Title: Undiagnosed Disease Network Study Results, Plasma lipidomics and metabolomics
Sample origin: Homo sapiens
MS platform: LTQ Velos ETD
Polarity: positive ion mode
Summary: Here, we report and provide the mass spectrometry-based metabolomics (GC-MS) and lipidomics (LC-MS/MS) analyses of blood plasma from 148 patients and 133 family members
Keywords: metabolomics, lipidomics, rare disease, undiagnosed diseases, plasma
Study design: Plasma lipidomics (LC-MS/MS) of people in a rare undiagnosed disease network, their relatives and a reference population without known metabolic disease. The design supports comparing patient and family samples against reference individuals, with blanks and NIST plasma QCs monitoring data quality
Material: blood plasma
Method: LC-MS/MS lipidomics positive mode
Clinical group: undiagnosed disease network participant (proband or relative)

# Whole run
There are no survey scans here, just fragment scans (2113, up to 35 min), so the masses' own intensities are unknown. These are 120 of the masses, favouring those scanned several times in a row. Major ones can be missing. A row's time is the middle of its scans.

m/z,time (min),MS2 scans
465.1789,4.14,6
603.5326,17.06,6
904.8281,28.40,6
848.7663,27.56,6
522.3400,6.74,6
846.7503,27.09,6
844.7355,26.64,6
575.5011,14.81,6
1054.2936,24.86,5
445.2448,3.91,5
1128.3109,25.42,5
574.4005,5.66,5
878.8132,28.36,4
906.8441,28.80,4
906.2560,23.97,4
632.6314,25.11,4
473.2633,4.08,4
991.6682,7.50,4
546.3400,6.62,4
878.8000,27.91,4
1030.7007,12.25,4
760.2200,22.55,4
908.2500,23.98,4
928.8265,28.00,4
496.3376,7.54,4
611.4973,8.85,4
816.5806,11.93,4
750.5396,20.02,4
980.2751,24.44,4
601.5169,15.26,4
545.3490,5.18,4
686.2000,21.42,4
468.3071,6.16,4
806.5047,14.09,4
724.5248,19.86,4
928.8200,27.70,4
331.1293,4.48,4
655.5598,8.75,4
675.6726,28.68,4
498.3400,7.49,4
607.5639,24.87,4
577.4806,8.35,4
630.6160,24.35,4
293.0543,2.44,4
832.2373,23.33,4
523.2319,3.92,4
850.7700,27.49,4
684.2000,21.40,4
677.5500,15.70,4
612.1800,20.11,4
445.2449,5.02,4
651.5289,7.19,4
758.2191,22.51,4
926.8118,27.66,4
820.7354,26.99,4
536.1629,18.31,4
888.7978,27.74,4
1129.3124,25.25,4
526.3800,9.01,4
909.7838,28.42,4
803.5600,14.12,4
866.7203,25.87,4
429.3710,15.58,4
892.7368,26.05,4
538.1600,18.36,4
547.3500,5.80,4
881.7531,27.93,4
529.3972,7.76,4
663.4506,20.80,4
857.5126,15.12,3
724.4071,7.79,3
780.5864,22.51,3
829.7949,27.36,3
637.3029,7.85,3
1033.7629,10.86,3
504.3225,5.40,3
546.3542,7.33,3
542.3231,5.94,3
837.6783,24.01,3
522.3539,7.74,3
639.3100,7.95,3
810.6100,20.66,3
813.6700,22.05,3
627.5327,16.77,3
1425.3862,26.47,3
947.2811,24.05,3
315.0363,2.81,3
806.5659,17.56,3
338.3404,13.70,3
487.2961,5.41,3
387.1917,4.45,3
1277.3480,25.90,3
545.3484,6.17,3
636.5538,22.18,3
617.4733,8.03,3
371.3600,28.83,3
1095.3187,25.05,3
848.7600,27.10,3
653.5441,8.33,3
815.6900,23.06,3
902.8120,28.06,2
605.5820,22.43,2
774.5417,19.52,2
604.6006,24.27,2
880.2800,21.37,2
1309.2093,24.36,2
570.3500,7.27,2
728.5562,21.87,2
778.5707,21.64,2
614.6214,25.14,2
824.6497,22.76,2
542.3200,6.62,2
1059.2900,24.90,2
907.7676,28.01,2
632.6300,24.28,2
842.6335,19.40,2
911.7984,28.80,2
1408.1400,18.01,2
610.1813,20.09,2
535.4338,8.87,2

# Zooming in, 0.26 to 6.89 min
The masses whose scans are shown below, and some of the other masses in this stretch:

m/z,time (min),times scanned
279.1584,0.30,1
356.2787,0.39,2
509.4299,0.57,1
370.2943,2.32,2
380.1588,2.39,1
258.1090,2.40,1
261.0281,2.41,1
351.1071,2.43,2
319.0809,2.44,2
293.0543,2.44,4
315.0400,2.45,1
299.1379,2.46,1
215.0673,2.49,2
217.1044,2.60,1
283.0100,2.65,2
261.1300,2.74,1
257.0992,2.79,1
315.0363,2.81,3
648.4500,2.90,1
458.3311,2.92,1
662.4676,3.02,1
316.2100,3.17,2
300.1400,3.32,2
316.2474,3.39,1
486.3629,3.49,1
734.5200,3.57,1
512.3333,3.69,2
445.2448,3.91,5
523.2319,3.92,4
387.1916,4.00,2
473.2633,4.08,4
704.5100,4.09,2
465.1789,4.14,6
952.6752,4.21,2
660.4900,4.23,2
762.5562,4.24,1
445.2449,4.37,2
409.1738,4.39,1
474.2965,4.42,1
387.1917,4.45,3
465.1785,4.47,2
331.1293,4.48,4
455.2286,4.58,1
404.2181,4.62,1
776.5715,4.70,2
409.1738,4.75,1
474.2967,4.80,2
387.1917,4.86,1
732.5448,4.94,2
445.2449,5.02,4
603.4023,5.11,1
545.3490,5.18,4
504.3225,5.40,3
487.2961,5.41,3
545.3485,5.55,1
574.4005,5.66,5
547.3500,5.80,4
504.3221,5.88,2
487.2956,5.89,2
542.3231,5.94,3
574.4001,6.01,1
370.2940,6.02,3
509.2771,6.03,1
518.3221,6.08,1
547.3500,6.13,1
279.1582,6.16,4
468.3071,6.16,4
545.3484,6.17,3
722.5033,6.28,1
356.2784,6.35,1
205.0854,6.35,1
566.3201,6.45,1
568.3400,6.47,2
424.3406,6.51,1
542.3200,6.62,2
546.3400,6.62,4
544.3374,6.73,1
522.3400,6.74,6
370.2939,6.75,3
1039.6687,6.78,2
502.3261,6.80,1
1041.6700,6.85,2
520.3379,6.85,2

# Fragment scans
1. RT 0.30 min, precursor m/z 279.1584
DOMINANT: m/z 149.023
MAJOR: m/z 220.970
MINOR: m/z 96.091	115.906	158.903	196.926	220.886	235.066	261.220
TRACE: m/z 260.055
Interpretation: Ion C16H23O4+, likely [M+H]+ of C16H22O4; structure open. Estimated probability 0.71. Class: Benzene and substituted derivatives. This scan alone may not settle the call.
Candidates for C16H22O4 [M+H]+, with the chance of each: 21% Octyl hydrogen phthalate, CCCCCCCCOC(=O)c1ccccc1C(=O)O; 3% Diisobutyl phthalate, CC(C)COC(=O)c1ccccc1C(=O)OCC(C)C; 3% MEHP, CCCCC(CC)COC(=O)c1ccccc1C(=O)O; 3% Dibutyl phthalate, CCCCOC(=O)c1ccccc1C(=O)OCCCC; 70% none of these
Annotated peaks: 149.023 = C8H5O3+

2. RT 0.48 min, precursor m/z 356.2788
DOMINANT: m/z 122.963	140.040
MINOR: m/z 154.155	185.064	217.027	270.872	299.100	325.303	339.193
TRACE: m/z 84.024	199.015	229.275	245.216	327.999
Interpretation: Best ion formula, uncertain: C20H38NO4+. This scan alone may not settle the call. Some main peaks are unassigned, so the spectrum may be mixed.

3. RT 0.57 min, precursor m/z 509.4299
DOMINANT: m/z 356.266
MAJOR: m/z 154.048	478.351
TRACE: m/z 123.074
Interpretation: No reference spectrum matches. Formula candidates: C30H57N2O4+ 0.26.

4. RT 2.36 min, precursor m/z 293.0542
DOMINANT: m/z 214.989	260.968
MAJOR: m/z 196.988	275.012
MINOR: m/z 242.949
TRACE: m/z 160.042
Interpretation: Reads as inorganic or metal-containing ion. This scan alone may not settle the call. Estimated probability 0.78.

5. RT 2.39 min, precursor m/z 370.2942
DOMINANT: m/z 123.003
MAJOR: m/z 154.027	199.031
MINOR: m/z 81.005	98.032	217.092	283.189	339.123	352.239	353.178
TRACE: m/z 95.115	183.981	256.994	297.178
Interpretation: Best ion formula, uncertain: C21H40NO4+. This scan alone may not settle the call.

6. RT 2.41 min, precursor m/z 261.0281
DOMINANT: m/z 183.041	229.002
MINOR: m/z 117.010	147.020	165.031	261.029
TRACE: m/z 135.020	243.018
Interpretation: Reads as metal adduct ion. Estimated probability 0.72.

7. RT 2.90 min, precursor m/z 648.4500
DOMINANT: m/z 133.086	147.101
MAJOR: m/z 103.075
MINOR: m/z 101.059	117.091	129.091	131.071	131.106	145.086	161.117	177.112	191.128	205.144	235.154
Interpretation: Ion C30H66NO13+, likely [M+NH4]+ of C30H62O13; structure open. Estimated probability 0.81. Class: Organooxygen compounds.
Annotated peaks: 101.059 = C5H9O2+; 103.075 = C5H11O2+; 117.091 = C6H13O2+; 129.091 = C7H13O2+; 131.071 = C6H11O3+; 131.106 = C7H15O2+; 133.086 = C6H13O3+; 145.086 = C7H13O3+; 147.101 = C7H15O3+; 161.117 = C8H17O3+; 177.112 = C8H17O4+; 191.128 = C9H19O4+; 205.144 = C10H21O4+; 235.154 = C11H23O5+

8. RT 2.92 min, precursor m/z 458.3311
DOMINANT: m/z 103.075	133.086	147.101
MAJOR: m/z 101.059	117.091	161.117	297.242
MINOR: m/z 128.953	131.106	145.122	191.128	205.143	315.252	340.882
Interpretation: Ion C21H48NO9+, likely [M+NH4]+ of C21H44O9; structure open. Estimated probability 0.89. Class: Organooxygen compounds.
Annotated peaks: 101.059 = C5H9O2+; 103.075 = C5H11O2+; 117.091 = C6H13O2+; 131.106 = C7H15O2+; 133.086 = C6H13O3+; 145.122 = C8H17O2+; 147.101 = C7H15O3+; 161.117 = C8H17O3+; 191.128 = C9H19O4+; 205.143 = C10H21O4+; 297.242 = C18H33O3+; 315.252 = C18H35O4+

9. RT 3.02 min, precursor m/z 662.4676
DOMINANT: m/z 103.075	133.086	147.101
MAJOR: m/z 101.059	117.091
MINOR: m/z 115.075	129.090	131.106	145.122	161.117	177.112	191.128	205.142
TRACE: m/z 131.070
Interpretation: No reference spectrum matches. Formula: undetermined. By mass alone: 161.117 C8H17O3+, 147.101 C7H15O3+, 145.122 C8H17O2+, 133.086 C6H13O3+, 117.091 C6H13O2+, 115.075 C6H11O2+, 101.059 C5H9O2+.

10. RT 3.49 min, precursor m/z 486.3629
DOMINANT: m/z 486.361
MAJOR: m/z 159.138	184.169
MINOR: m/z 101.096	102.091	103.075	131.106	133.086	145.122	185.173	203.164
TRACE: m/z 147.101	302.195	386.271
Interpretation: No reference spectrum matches. Formula: undetermined. By mass alone: 159.138 C9H19O2+, 147.101 C7H15O3+, 145.122 C8H17O2+, 133.086 C6H13O3+, 131.106 C7H15O2+, 102.091 C5H12NO+.

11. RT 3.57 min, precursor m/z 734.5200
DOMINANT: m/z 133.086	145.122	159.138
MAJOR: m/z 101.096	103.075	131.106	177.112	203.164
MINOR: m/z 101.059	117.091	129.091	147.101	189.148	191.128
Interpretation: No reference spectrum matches. Formula candidates: C42H72NO9+ 0.16. By mass alone: 159.138 C9H19O2+, 147.101 C7H15O3+, 145.122 C8H17O2+, 133.086 C6H13O3+, 131.106 C7H15O2+, 129.091 C7H13O2+, 103.075 C5H11O2+, 101.059 C5H9O2+.

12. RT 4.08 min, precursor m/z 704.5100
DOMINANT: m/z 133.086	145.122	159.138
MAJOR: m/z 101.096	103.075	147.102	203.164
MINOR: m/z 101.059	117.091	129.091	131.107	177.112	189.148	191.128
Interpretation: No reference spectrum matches. Formula candidates: C41H70NO8+ 0.19. By mass alone: 159.138 C9H19O2+, 147.102 C7H15O3+, 145.122 C8H17O2+, 133.086 C6H13O3+, 131.107 C7H15O2+, 129.091 C7H13O2+, 117.091 C6H13O2+, 103.075 C5H11O2+, 101.096 C6H13O+, 101.059 C5H9O2+.

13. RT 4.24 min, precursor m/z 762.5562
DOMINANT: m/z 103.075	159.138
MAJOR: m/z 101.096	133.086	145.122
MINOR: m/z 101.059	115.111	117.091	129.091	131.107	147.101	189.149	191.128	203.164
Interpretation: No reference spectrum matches. Formula: undetermined. By mass alone: 159.138 C9H19O2+, 147.101 C7H15O3+, 145.122 C8H17O2+, 133.086 C6H13O3+, 131.107 C7H15O2+, 129.091 C7H13O2+, 117.091 C6H13O2+, 115.111 C7H15O+, 103.075 C5H11O2+, 101.096 C6H13O+, 101.059 C5H9O2+.

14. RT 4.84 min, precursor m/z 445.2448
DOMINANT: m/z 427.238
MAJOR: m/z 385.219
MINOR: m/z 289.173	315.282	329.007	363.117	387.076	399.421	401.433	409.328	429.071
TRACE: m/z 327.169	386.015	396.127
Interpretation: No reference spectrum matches. Formula candidates: C28H33N2O3+ 0.26; C20H37N4O5S+ 0.08.

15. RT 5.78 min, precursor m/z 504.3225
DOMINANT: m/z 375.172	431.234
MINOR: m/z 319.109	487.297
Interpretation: Best ion formula, uncertain: C29H47NO4P+. Estimated probability 0.59.
Candidates for C29H43O4P [M+NH4]+, with the chance of each: 47% CC(C)(C)c1cc2c(c(C(C)(C)C)c1)OP(=O)(O)Oc1c(cc(C(C)(C)C)cc1C(C)(C)C)C2; 53% none of these
Annotated peaks: 319.109 = C17H20O4P+; 375.172 = C21H28O4P+; 431.234 = C25H36O4P+ loss of C4H11N; 487.297 = C29H44O4P+ loss of NH3

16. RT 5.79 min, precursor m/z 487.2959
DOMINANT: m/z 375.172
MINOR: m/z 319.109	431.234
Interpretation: [M+H]+ of C29H43O4P; best candidate, uncertain: CC(C)(C)c1cc2c(c(C(C)(C)C)c1)OP(=O)(O)Oc1c(cc(C(C)(C)C)cc1C(C)(C)C)C2. Estimated probability 0.54. Class: Organic phosphoric acids and derivatives.
Candidates for C29H43O4P [M+H]+, with the chance of each: 54% CC(C)(C)c1cc2c(c(C(C)(C)C)c1)OP(=O)(O)Oc1c(cc(C(C)(C)C)cc1C(C)(C)C)C2; 4% CC(C)(C)c1ccc2c(C(C)(C)C)c1Cc1c(C(C)(C)C)ccc(c1C(C)(C)C)OP(=O)(O)O2; 4% COP1(=O)Oc2c(cc(C(C)(C)C)cc2C(C)(C)C)-c2cc(C(C)(C)C)cc(C(C)(C)C)c2O1; 4% CC(C)(C)c1cc2c(c(C(C)(C)C)c1)Cc1c(cc(C(C)(C)C)cc1C(C)(C)C)OP(=O)(O)O2; 34% none of these
Annotated peaks: 319.109 = C17H20O4P+; 375.172 = C21H28O4P+; 431.234 = C25H36O4P+ loss of C4H8

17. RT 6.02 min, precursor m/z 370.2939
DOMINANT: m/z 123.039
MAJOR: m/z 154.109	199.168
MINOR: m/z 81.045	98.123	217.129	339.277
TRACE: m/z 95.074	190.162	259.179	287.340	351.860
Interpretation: Best ion formula, uncertain: C21H40NO4+. Some main peaks are unassigned, so the spectrum may be mixed.

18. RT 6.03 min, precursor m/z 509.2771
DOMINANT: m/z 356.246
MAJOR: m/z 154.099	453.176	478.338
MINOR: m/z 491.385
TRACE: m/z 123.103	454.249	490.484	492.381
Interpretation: The ion is C29H43NaO4P+. This ion alone may not settle the call.

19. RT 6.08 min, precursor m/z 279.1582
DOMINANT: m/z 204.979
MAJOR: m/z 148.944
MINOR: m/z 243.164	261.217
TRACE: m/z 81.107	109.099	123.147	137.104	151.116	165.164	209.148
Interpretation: The ion is C16H23O4+. This scan alone may not settle the call. Some main peaks are unassigned, so the spectrum may be mixed.

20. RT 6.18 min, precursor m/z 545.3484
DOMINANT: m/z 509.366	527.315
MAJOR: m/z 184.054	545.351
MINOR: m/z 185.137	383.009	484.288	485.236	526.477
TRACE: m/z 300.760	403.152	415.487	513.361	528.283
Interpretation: Best ion formula, uncertain: C31H50N2O4P+. This ion alone may not settle the call.

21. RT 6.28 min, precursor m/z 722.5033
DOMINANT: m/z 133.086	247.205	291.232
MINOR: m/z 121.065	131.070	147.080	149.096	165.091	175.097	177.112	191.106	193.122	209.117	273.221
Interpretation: Tentatively CCCCCCCCCc1ccc(OCCOCCOCCOCCOCCOCCOCCOCCOCCOCCOCCO)cc1 or a related isomer (C37H68O12, [M+NH4]+). Estimated probability 0.53. Class: Phenol ethers.
Candidates for C37H68O12 [M+NH4]+, with the chance of each: 39% CCCCCCCCCc1ccc(OCCOCCOCCOCCOCCOCCOCCOCCOCCOCCOCCO)cc1; 5% CCCCCCC(C)(C)c1ccc(OCCOCCOCCOCCOCCOCCOCCOCCOCCOCCOCCO)cc1; 5% CCC(C)CCC(CC)c1ccc(OCCOCCOCCOCCOCCOCCOCCOCCOCCOCCOCCO)cc1; 4% CCCCCC(C)(CC)c1ccc(OCCOCCOCCOCCOCCOCCOCCOCCOCCOCCOCCO)cc1; 47% none of these
Annotated peaks: 121.065 = C8H9O+; 131.070 = C6H11O3+; 133.086 = C6H13O3+; 147.080 = C10H11O+; 149.096 = C10H13O+; 165.091 = C10H13O2+; 175.097 = C8H15O4+; 177.112 = C8H17O4+; 191.106 = C12H15O2+; 193.122 = C12H17O2+; 209.117 = C12H17O3+; 247.205 = C17H27O+; 273.221 = C19H29O+; 291.232 = C19H31O2+

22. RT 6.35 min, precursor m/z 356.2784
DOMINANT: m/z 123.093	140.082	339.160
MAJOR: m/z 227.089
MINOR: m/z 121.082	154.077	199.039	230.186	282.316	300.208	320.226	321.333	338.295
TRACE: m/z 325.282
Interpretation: Best ion formula, uncertain: C20H38NO4+. This scan alone may not settle the call. Some main peaks are unassigned, so the spectrum may be mixed.

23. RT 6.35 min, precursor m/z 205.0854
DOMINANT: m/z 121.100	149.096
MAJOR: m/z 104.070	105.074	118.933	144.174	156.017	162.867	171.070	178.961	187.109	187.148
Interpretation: Best ion formula, uncertain: C12H13O3+. This scan alone may not settle the call.

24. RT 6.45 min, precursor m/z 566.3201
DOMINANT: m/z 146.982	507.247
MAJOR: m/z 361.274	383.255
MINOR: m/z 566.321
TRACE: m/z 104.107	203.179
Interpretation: Probably LPC 20:4, C28H50NO7P, as [M+Na]+. Estimated probability 0.89.
Annotated peaks: 146.982 = C2H5NaO4P+; 361.274 = C23H37O3+; 507.247 = C25H41NaO7P+ loss of C3H9N; 566.321 = C28H50NNaO7P+ precursor

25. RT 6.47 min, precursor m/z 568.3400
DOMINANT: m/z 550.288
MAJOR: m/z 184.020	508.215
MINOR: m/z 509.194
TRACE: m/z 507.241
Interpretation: The ion is C30H51NO7P+. This scan alone may not settle the call. Some main peaks are unassigned, so the spectrum may be mixed.

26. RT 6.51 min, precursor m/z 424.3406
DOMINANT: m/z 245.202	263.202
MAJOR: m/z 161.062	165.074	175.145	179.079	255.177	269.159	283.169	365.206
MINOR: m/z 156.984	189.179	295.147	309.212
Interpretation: Best ion formula, uncertain: C25H46NO4+. This scan alone may not settle the call.

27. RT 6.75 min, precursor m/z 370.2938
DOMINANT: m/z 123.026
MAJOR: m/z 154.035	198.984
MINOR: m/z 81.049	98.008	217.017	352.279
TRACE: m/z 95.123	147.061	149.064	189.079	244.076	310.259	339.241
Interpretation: Best ion formula, uncertain: C21H40NO4+. Some main peaks are unassigned, so the spectrum may be mixed.

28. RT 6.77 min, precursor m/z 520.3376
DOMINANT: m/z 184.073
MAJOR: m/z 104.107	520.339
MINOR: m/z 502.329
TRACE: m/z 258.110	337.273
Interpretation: Fragments are those of a lysophosphatidylcholine. Mass fits LPC 18:2, C26H50NO7P, as [M+H]+.
Annotated peaks: 104.107 = C5H14NO+; 184.073 = C5H15NO4P+; 502.329 = C26H49NO6P+ loss of H2O; 520.339 = C26H51NO7P+ precursor

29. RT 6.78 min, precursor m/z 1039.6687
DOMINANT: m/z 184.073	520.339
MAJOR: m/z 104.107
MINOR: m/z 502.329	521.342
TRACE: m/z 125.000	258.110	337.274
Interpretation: Appears at about the same time as scan 28, and together they fit one molecule, C26H50NO7P, as [M+H]+ there and [2M+H]+ here. That would make the ion C52H101N2O14P2+.
Annotated peaks: 104.107 = C5H14NO+; 184.073 = C5H15NO4P+

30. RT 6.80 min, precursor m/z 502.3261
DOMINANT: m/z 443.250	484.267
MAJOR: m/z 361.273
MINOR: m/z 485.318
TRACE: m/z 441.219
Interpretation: Best ion formula, uncertain: C26H49NO6P+. This scan alone may not settle the call.

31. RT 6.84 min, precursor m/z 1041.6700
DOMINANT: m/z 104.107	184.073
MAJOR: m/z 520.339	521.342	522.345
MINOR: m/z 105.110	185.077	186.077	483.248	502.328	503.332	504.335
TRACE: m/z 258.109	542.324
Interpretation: Best ion formula, uncertain: C52H101N2O14P2+. The selected precursor is its M+2 isotope peak. Estimated probability 0.65.

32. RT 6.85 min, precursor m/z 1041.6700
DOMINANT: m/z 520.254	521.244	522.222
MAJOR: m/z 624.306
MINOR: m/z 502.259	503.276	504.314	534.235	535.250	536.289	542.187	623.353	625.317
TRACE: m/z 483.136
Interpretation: Best ion formula, uncertain: C52H101N2O14P2+. The selected precursor is its M+2 isotope peak.

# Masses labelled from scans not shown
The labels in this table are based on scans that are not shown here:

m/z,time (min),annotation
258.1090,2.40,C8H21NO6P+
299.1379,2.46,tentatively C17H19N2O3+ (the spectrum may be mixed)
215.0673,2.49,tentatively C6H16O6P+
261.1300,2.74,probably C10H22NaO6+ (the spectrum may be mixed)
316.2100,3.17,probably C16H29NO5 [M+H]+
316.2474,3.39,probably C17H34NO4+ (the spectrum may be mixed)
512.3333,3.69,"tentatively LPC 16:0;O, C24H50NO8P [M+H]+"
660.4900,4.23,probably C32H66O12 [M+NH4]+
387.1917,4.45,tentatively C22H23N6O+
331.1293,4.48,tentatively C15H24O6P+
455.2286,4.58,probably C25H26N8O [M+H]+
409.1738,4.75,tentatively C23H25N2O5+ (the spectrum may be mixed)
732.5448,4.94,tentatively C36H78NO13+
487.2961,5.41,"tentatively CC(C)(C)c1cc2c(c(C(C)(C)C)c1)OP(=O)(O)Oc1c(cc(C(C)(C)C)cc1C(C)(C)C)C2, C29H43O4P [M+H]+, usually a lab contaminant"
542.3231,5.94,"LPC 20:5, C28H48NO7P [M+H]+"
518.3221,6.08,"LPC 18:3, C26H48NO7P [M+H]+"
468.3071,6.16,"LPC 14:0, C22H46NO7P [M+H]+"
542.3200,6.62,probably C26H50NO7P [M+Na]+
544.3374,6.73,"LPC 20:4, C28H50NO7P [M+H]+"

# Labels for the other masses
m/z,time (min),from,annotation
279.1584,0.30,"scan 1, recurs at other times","probably C16H22O4 [M+H]+ (perhaps background, or a peak's tail)"
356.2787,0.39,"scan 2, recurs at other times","tentatively C20H38NO4+ (the spectrum may be mixed) (perhaps background, or a peak's tail)"
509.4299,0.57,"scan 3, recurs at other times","unassigned (perhaps background, or a peak's tail)"
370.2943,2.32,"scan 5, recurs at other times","tentatively C21H40NO4+ (perhaps background, or a peak's tail)"
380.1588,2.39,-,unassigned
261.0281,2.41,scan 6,probably a metal adduct ion
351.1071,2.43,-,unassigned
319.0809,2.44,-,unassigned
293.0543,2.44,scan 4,probably an inorganic or metal-containing ion
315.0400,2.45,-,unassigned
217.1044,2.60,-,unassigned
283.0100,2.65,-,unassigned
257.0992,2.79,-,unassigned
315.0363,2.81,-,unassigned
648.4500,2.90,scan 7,probably C30H62O13 [M+NH4]+
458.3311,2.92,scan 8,probably C21H44O9 [M+NH4]+
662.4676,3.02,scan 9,unassigned
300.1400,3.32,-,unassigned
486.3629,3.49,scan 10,unassigned
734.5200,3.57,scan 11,unassigned
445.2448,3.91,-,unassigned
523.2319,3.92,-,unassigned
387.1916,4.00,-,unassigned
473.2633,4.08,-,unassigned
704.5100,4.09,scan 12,unassigned
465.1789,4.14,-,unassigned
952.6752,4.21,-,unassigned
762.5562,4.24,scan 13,unassigned
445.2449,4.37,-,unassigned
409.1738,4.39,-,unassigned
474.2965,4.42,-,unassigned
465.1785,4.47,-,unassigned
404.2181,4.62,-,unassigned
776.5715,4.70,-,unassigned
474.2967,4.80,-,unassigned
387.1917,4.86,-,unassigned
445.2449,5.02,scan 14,unassigned
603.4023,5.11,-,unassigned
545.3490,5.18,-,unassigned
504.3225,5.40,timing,"probably [M+NH4]+ of the molecule that gives 487.2961 (C29H43O4P), usually a lab contaminant"
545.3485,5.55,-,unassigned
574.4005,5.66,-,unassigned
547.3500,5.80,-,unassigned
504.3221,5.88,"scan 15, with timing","probably [M+NH4]+ of the molecule that gives 487.2956 (C29H43O4P), usually a lab contaminant"
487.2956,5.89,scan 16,"tentatively CC(C)(C)c1cc2c(c(C(C)(C)C)c1)OP(=O)(O)Oc1c(cc(C(C)(C)C)cc1C(C)(C)C)C2, C29H43O4P [M+H]+, usually a lab contaminant"
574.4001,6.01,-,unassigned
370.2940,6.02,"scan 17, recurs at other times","tentatively C21H40NO4+ (the spectrum may be mixed) (perhaps background, or a peak's tail)"
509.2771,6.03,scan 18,probably C29H43NaO4P+
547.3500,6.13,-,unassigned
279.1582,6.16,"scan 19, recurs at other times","probably C16H23O4+ (the spectrum may be mixed) (perhaps background, or a peak's tail)"
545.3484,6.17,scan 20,tentatively C31H50N2O4P+
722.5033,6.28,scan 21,"tentatively CCCCCCCCCc1ccc(OCCOCCOCCOCCOCCOCCOCCOCCOCCOCCOCCO)cc1 or an isomer, C37H68O12 [M+NH4]+, usually a lab contaminant"
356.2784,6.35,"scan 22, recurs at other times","tentatively C20H38NO4+ (the spectrum may be mixed) (perhaps background, or a peak's tail)"
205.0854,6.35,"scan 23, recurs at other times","tentatively C12H13O3+ (perhaps background, or a peak's tail)"
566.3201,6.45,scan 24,"likely LPC 20:4, C28H50NO7P [M+Na]+"
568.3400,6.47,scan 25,probably C30H51NO7P+ (the spectrum may be mixed)
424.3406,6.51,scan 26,tentatively C25H46NO4+
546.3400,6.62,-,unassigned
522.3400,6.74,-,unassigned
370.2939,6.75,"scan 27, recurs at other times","tentatively C21H40NO4+ (the spectrum may be mixed) (perhaps background, or a peak's tail)"
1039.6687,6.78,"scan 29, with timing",probably [2M+H]+ of the molecule that gives 520.3379 (LPC 18:2)
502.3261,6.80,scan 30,tentatively C26H49NO6P+
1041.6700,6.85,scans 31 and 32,perhaps an isotope peak of C52H101N2O14P2+
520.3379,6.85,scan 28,"LPC 18:2, C26H50NO7P [M+H]+"

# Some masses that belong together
- At 5.41 min, 2 masses probably come from one molecule, tentatively CC(C)(C)c1cc2c(c(C(C)(C)C)c1)OP(=O)(O)Oc1c(cc(C(C)(C)C)cc1C(C)(C)C)C2 (C29H43O4P), usually a lab contaminant: 487.2961 [M+H]+ and 504.3225 [M+NH4]+.
- At 5.89 min, 2 masses probably come from one molecule, tentatively CC(C)(C)c1cc2c(c(C(C)(C)C)c1)OP(=O)(O)Oc1c(cc(C(C)(C)C)cc1C(C)(C)C)C2 (C29H43O4P), usually a lab contaminant: 487.2956 [M+H]+ and 504.3221 [M+NH4]+.
- At 6.85 min, 2 masses probably come from one molecule, LPC 18:2 (C26H50NO7P): 520.3379 [M+H]+ and 1039.6687 [2M+H]+.